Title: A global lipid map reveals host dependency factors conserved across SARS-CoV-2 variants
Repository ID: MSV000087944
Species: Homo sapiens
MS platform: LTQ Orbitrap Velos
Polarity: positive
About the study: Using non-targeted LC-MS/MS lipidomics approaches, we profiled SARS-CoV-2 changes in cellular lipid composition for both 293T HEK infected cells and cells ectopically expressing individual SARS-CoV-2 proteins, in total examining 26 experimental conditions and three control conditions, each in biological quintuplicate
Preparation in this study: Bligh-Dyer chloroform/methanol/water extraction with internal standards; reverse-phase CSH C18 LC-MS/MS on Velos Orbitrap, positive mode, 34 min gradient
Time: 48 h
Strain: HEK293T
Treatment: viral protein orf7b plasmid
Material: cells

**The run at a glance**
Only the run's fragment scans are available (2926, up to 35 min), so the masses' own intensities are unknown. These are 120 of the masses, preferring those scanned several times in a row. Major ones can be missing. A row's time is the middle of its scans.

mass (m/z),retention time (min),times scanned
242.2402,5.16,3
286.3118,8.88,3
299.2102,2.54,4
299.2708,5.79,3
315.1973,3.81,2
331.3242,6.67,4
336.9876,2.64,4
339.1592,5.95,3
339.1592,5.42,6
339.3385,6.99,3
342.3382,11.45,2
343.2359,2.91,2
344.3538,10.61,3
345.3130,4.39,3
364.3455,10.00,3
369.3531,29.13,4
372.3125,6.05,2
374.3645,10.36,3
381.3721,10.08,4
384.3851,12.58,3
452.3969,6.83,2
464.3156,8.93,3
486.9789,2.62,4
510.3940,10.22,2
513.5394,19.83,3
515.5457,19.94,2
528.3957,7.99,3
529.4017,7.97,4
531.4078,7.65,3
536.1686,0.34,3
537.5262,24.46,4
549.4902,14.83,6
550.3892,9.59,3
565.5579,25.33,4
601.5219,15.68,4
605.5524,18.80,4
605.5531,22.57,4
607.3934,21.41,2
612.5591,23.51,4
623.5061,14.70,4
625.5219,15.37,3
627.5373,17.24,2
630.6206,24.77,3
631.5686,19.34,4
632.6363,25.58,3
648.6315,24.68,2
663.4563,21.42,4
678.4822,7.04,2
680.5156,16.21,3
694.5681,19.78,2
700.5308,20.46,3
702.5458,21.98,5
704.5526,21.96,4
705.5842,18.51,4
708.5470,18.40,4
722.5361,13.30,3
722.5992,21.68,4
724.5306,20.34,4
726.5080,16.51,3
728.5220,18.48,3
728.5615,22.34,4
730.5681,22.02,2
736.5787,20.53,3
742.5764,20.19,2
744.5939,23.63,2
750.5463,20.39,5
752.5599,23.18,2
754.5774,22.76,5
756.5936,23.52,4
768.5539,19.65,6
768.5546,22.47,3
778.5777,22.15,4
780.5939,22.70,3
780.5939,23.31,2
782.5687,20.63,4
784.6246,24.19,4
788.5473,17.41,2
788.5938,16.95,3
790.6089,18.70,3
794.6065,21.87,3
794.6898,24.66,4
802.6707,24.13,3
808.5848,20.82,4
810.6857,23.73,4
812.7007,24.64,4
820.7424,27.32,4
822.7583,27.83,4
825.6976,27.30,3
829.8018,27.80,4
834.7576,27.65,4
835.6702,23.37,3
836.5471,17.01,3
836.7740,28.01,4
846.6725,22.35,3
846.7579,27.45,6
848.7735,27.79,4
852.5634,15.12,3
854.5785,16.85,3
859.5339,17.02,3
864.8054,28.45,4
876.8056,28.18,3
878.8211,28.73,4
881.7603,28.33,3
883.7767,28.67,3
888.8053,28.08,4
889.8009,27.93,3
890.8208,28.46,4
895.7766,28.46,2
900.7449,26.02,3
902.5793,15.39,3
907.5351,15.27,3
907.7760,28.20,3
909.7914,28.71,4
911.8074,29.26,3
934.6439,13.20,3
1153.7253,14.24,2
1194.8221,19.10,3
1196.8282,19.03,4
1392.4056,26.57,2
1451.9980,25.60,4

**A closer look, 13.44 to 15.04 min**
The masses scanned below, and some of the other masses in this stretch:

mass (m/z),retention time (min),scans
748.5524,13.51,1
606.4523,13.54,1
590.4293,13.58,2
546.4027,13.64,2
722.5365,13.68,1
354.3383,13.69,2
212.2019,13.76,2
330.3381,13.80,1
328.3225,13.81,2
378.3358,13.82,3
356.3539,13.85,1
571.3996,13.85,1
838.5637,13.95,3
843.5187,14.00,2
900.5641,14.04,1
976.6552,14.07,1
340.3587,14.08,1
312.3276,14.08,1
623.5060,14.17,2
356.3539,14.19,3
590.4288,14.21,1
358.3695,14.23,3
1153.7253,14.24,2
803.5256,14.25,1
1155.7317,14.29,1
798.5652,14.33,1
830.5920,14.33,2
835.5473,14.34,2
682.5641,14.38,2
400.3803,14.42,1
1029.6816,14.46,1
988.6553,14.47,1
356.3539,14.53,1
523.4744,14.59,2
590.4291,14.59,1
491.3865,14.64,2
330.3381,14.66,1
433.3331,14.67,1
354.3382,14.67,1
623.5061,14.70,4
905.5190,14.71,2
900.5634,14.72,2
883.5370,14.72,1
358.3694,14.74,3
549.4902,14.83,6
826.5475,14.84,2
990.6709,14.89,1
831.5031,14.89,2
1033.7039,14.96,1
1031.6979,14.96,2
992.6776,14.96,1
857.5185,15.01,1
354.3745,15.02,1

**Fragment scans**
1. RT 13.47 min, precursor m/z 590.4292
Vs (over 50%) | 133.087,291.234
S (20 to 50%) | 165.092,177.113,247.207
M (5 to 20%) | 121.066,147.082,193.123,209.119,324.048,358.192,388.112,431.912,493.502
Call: [M+NH4]+ of C31H56O9; a weak lead is CCCCCCCCCc1ccc(OCCOCCOCCOCCOCCOCCOCCOCCO)cc1 or something close to it.
Ranked candidates for C31H56O9 [M+NH4]+: CCCCCCCCCc1ccc(OCCOCCOCCOCCOCCOCCOCCOCCO)cc1, p=33%; CCC(C)CCC(CC)c1ccc(OCCOCCOCCOCCOCCOCCOCCOCCO)cc1, p=4%; CCCCCCC(C)(C)c1ccc(OCCOCCOCCOCCOCCOCCOCCOCCO)cc1, p=4%; CCCCC(CCCC)c1ccc(OCCOCCOCCOCCOCCOCCOCCOCCO)cc1, p=3%; none of these, p=56%
Peaks: 121.066 C8H9O+; 147.082 C10H11O+; 165.092 C10H13O2+; 193.123 C12H17O2+; 209.119 C12H17O3+; 247.207 C17H27O+; 291.234 C19H31O2+

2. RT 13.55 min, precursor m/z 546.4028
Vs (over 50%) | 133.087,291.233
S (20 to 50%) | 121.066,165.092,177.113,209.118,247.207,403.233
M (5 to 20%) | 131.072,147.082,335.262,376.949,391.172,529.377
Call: [M+NH4]+ of C29H52O8; a weak lead is CCCCCCCCCc1ccc(OCCOCCOCCOCCOCCOCCOCCO)cc1 or something close to it.
Ranked candidates for C29H52O8 [M+NH4]+: CCCCCCCCCc1ccc(OCCOCCOCCOCCOCCOCCOCCO)cc1, p=21%; CCCCCCC(C)(C)c1ccc(OCCOCCOCCOCCOCCOCCOCCO)cc1, p=17%; none of these, p=62%
Peaks: 121.066 C8H9O+; 131.072 C6H11O3+; 147.082 C10H11O+; 165.092 C10H13O2+; 209.118 C12H17O3+; 247.207 C17H27O+; 291.233 C19H31O2+; 403.233 C20H35O8+; 529.377 C29H53O8+ (NH3 lost)

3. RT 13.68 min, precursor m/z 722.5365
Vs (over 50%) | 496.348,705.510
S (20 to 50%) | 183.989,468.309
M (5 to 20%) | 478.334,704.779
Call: Ion formula probably C38H77NO9P+. This scan alone may not settle the call.

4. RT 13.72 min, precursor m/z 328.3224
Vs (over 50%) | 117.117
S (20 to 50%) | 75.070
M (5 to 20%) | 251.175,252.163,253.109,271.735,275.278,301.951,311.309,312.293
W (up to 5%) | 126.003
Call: Ion formula C20H42NO2+; adduct and structure open. Much of the strong signal is not assigned to this ion.

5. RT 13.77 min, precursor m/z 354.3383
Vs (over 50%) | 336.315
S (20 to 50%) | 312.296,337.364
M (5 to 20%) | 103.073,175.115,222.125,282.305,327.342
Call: Ion formula probably C22H44NO2+. Much of the strong signal is not assigned to this ion.

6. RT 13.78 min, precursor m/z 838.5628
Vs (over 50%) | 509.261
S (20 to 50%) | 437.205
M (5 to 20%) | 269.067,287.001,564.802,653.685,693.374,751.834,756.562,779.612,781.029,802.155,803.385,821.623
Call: Ion formula probably C46H81NO10P+.

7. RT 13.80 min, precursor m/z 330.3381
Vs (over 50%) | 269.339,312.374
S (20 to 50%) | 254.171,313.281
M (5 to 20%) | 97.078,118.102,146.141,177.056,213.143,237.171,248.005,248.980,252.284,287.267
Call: Ion formula probably C20H44NO2+. Much of the strong signal is not assigned to this ion.

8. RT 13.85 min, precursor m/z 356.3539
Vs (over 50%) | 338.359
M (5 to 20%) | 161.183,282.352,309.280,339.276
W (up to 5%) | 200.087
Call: Ion formula C22H46NO2+; adduct and structure open. Much of the strong signal is not assigned to this ion.

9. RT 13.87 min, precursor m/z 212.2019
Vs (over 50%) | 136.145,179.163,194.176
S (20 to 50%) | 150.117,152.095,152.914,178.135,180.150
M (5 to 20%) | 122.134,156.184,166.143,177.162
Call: Ion formula probably C13H26NO+. Much of the strong signal is not assigned to this ion.

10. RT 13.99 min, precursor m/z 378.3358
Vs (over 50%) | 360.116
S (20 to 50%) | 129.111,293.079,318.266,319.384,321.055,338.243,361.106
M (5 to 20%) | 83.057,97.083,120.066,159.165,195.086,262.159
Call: Ion formula C22H45NNaO2+; adduct and structure open. Another ion of the same compound would help confirm this. Much of the strong signal is not assigned to this ion.

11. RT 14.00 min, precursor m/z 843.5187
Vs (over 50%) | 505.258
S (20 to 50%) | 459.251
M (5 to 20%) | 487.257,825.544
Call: C46H77NaO10P+; most likely C46H77O10P as [M+Na]+. No structure assigned. Class: Glycerophospholipids. This scan alone may not settle the call.
Peaks: 459.251 C21H41NaO7P+

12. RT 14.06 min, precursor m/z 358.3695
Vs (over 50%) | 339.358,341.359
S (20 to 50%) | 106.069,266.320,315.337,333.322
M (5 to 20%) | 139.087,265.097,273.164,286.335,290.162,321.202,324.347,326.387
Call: Ion formula probably C22H48NO2+.

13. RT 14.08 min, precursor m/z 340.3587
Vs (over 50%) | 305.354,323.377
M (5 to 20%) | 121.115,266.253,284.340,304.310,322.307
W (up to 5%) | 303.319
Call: Ion formula probably C22H46NO+. This scan alone may not settle the call. Much of the strong signal is not assigned to this ion.

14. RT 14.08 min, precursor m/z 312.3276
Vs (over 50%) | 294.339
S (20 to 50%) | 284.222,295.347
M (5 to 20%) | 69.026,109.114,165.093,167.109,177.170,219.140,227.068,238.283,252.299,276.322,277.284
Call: Ion formula probably C20H42NO+. This scan alone may not settle the call. Much of the strong signal is not assigned to this ion.

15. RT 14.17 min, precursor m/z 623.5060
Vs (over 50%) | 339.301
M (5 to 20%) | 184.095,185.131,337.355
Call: Ion formula probably C41H67O4+. This scan alone may not settle the call. Much of the strong signal is not assigned to this ion.

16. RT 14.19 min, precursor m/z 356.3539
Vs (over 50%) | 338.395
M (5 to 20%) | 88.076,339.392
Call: Ion formula C22H46NO2+; adduct and structure open. Much of the strong signal is not assigned to this ion.

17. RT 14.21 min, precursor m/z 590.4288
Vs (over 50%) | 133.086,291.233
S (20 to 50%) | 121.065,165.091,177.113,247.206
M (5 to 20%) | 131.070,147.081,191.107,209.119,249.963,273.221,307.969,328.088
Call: [M+NH4]+ of C31H56O9; a weak lead is CCCCCCCCCc1ccc(OCCOCCOCCOCCOCCOCCOCCOCCO)cc1 or something close to it.
Ranked candidates for C31H56O9 [M+NH4]+: CCCCCCCCCc1ccc(OCCOCCOCCOCCOCCOCCOCCOCCO)cc1, p=34%; CCC(C)CCC(CC)c1ccc(OCCOCCOCCOCCOCCOCCOCCOCCO)cc1, p=4%; CCCCCCC(C)(C)c1ccc(OCCOCCOCCOCCOCCOCCOCCOCCO)cc1, p=4%; CCCCC(CCCC)c1ccc(OCCOCCOCCOCCOCCOCCOCCOCCO)cc1, p=3%; none of these, p=55%
Peaks: 121.065 C8H9O+; 131.070 C6H11O3+; 147.081 C10H11O+; 165.091 C10H13O2+; 191.107 C12H15O2+; 209.119 C12H17O3+; 247.206 C17H27O+; 291.233 C19H31O2+

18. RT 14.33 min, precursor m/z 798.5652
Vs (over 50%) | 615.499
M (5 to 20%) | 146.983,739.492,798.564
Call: C42H82NNaO9P+; most likely C42H82NO9P as [M+Na]+. No structure assigned.
Peaks: 146.983 C2H5NaO4P+; 739.492 C39H73NaO9P+ (C3H9N lost); 798.564 C42H82NNaO9P+ (precursor)

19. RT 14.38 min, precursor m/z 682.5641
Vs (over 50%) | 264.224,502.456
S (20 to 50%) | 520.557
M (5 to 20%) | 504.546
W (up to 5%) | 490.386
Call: Ion formula C40H76NO7+; adduct and structure open. This scan alone may not settle the call.

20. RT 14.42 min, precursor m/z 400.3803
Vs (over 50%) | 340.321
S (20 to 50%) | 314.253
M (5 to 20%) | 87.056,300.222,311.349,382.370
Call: Ion formula C24H50NO3+; adduct and structure open.

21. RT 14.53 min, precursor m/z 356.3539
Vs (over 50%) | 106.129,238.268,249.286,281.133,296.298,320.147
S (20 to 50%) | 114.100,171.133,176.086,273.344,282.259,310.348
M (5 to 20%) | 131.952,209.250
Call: Ion formula probably C22H46NO2+. Much of the strong signal is not assigned to this ion.

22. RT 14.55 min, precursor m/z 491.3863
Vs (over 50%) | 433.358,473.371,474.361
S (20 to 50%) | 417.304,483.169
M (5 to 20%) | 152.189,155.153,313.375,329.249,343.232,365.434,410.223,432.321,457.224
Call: Ion formula C29H51N2O4+; adduct and structure open.

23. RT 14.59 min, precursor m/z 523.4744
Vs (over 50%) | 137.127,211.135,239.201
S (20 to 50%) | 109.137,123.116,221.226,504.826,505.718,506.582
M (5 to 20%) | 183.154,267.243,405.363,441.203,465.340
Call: Ion formula C33H63O4+; adduct and structure open. This scan alone may not settle the call. Much of the strong signal is not assigned to this ion.

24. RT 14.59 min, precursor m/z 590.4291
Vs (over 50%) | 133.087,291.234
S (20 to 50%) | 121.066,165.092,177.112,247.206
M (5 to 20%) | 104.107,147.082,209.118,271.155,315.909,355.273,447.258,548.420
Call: [M+NH4]+ of C31H56O9; a weak lead is CCCCCCCCCc1ccc(OCCOCCOCCOCCOCCOCCOCCOCCO)cc1 or something close to it.
Ranked candidates for C31H56O9 [M+NH4]+: CCCCCCCCCc1ccc(OCCOCCOCCOCCOCCOCCOCCOCCO)cc1, p=33%; CCC(C)CCC(CC)c1ccc(OCCOCCOCCOCCOCCOCCOCCOCCO)cc1, p=4%; CCCCCCC(C)(C)c1ccc(OCCOCCOCCOCCOCCOCCOCCOCCO)cc1, p=4%; CCCCC(CCCC)c1ccc(OCCOCCOCCOCCOCCOCCOCCOCCO)cc1, p=3%; none of these, p=56%
Peaks: 121.066 C8H9O+; 147.082 C10H11O+; 165.092 C10H13O2+; 209.118 C12H17O3+; 247.206 C17H27O+; 271.155 C14H23O5+; 291.234 C19H31O2+; 548.420 C29H58NO8+ (C2H2O lost)

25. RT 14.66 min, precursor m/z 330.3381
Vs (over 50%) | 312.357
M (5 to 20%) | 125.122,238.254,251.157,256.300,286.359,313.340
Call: Ion formula probably C20H44NO2+. Much of the strong signal is not assigned to this ion.

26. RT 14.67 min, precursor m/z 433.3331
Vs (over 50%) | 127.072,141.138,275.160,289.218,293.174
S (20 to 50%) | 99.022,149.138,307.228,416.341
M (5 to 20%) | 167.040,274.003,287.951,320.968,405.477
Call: C27H45O4+; most likely C27H44O4 as [M+H]+. No structure assigned. Much of the strong signal is not assigned to this ion.

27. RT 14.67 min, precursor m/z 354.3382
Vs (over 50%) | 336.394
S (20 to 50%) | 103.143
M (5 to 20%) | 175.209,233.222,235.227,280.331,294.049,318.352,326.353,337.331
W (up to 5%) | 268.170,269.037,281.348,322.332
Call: Ion formula probably C22H44NO2+. Much of the strong signal is not assigned to this ion.

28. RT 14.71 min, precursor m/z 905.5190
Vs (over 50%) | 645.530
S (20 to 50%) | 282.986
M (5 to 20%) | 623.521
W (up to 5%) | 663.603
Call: Ion formula C47H79NaO13P+; adduct and structure open. This scan alone may not settle the call.

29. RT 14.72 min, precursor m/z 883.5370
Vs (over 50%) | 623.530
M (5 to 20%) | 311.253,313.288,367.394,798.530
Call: Ion formula probably C47H80O13P+. This scan alone may not settle the call.

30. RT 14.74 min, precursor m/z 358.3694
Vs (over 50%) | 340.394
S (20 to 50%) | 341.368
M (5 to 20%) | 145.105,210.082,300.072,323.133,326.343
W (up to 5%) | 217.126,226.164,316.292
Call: Ion formula C22H48NO2+; adduct and structure open. Much of the strong signal is not assigned to this ion.

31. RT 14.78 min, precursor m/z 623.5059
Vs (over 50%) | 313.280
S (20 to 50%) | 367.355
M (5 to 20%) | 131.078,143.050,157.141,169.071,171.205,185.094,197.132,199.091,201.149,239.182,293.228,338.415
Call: Ion formula C41H67O4+; adduct and structure open. This scan alone may not settle the call. Much of the strong signal is not assigned to this ion.

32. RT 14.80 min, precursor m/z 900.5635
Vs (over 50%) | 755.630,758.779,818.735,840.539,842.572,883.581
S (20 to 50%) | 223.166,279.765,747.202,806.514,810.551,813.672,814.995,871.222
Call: Ion formula probably C47H83NO13P+. This scan alone may not settle the call. Much of the strong signal is not assigned to this ion.

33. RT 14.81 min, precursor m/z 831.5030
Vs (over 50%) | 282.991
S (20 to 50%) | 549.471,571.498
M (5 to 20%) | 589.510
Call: Ion formula probably C41H77NaO13P+. This scan alone may not settle the call.

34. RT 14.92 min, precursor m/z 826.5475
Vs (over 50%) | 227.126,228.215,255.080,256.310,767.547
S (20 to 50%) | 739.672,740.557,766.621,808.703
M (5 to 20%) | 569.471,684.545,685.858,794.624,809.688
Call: Ion formula probably C41H81NO13P+. Another ion of the same compound would help confirm this.

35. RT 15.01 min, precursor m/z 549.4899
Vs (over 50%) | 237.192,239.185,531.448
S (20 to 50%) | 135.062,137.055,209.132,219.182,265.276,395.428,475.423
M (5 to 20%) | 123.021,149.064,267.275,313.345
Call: Ion formula C35H65O4+; adduct and structure open. This scan alone may not settle the call. Much of the strong signal is not assigned to this ion.

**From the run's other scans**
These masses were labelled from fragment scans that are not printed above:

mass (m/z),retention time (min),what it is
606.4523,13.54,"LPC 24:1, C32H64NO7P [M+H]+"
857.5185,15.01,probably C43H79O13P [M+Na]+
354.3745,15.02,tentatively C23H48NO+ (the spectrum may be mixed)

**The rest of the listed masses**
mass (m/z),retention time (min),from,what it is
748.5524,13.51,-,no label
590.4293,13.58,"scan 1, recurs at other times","tentatively CCCCCCCCCc1ccc(OCCOCCOCCOCCOCCOCCOCCOCCO)cc1 or an isomer, C31H56O9 [M+NH4]+, usually a lab contaminant (perhaps background, or a peak's tail)"
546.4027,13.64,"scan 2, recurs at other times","tentatively CCCCCCCCCc1ccc(OCCOCCOCCOCCOCCOCCOCCO)cc1 or an isomer, C29H52O8 [M+NH4]+, usually a lab contaminant (perhaps background, or a peak's tail)"
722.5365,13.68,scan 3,tentatively C38H77NO9P+
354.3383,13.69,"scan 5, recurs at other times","tentatively C22H44NO2+ (the spectrum may be mixed) (perhaps background, or a peak's tail)"
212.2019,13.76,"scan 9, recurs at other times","tentatively C13H26NO+ (the spectrum may be mixed) (perhaps background, or a peak's tail)"
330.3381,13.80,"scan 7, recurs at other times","tentatively C20H44NO2+ (the spectrum may be mixed) (perhaps background, or a peak's tail)"
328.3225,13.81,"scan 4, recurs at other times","probably C20H42NO2+ (the spectrum may be mixed) (perhaps background, or a peak's tail)"
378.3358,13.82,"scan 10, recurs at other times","probably C22H45NNaO2+ (the spectrum may be mixed) (perhaps background, or a peak's tail)"
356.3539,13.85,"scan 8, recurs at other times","probably C22H46NO2+ (the spectrum may be mixed) (perhaps background, or a peak's tail)"
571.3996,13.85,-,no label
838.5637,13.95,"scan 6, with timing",probably [M+NH4]+ of the molecule that gives 843.5187 (C46H77O10P)
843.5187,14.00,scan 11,probably C46H77O10P [M+Na]+
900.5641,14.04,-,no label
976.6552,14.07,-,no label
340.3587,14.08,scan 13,tentatively C22H46NO+ (the spectrum may be mixed)
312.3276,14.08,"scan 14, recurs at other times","tentatively C20H42NO+ (the spectrum may be mixed) (perhaps background, or a peak's tail)"
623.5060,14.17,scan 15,tentatively C41H67O4+ (the spectrum may be mixed)
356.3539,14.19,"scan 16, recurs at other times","probably C22H46NO2+ (the spectrum may be mixed) (perhaps background, or a peak's tail)"
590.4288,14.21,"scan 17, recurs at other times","tentatively CCCCCCCCCc1ccc(OCCOCCOCCOCCOCCOCCOCCOCCO)cc1 or an isomer, C31H56O9 [M+NH4]+, usually a lab contaminant (perhaps background, or a peak's tail)"
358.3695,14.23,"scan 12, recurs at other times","tentatively C22H48NO2+ (perhaps background, or a peak's tail)"
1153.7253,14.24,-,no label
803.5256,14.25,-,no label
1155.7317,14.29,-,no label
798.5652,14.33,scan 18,probably C42H82NO9P [M+Na]+
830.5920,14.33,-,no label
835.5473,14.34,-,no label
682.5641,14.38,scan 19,probably C40H76NO7+
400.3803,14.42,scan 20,probably C24H50NO3+
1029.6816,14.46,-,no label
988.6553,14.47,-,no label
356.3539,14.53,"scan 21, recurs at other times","tentatively C22H46NO2+ (the spectrum may be mixed) (perhaps background, or a peak's tail)"
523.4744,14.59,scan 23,probably C33H63O4+ (the spectrum may be mixed)
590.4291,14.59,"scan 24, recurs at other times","tentatively CCCCCCCCCc1ccc(OCCOCCOCCOCCOCCOCCOCCOCCO)cc1 or an isomer, C31H56O9 [M+NH4]+, usually a lab contaminant (perhaps background, or a peak's tail)"
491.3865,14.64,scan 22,probably C29H51N2O4+
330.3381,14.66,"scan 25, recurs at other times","tentatively C20H44NO2+ (the spectrum may be mixed) (perhaps background, or a peak's tail)"
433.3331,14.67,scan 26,probably C27H44O4 [M+H]+ (the spectrum may be mixed)
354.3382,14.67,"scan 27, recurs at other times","tentatively C22H44NO2+ (the spectrum may be mixed) (perhaps background, or a peak's tail)"
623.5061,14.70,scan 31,probably C41H67O4+ (the spectrum may be mixed)
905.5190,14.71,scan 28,probably C47H79NaO13P+
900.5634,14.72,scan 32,tentatively C47H83NO13P+ (the spectrum may be mixed)
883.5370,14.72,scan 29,tentatively C47H80O13P+
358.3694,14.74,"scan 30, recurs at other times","probably C22H48NO2+ (the spectrum may be mixed) (perhaps background, or a peak's tail)"
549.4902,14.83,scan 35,probably C35H65O4+ (the spectrum may be mixed)
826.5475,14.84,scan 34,tentatively C41H81NO13P+
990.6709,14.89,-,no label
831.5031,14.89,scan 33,tentatively C41H77NaO13P+
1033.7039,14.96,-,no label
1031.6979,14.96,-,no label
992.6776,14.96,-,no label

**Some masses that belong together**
- At 14.00 min, 2 masses probably come from one molecule, C46H77O10P: 843.5187 [M+Na]+ and 838.5637 [M+NH4]+.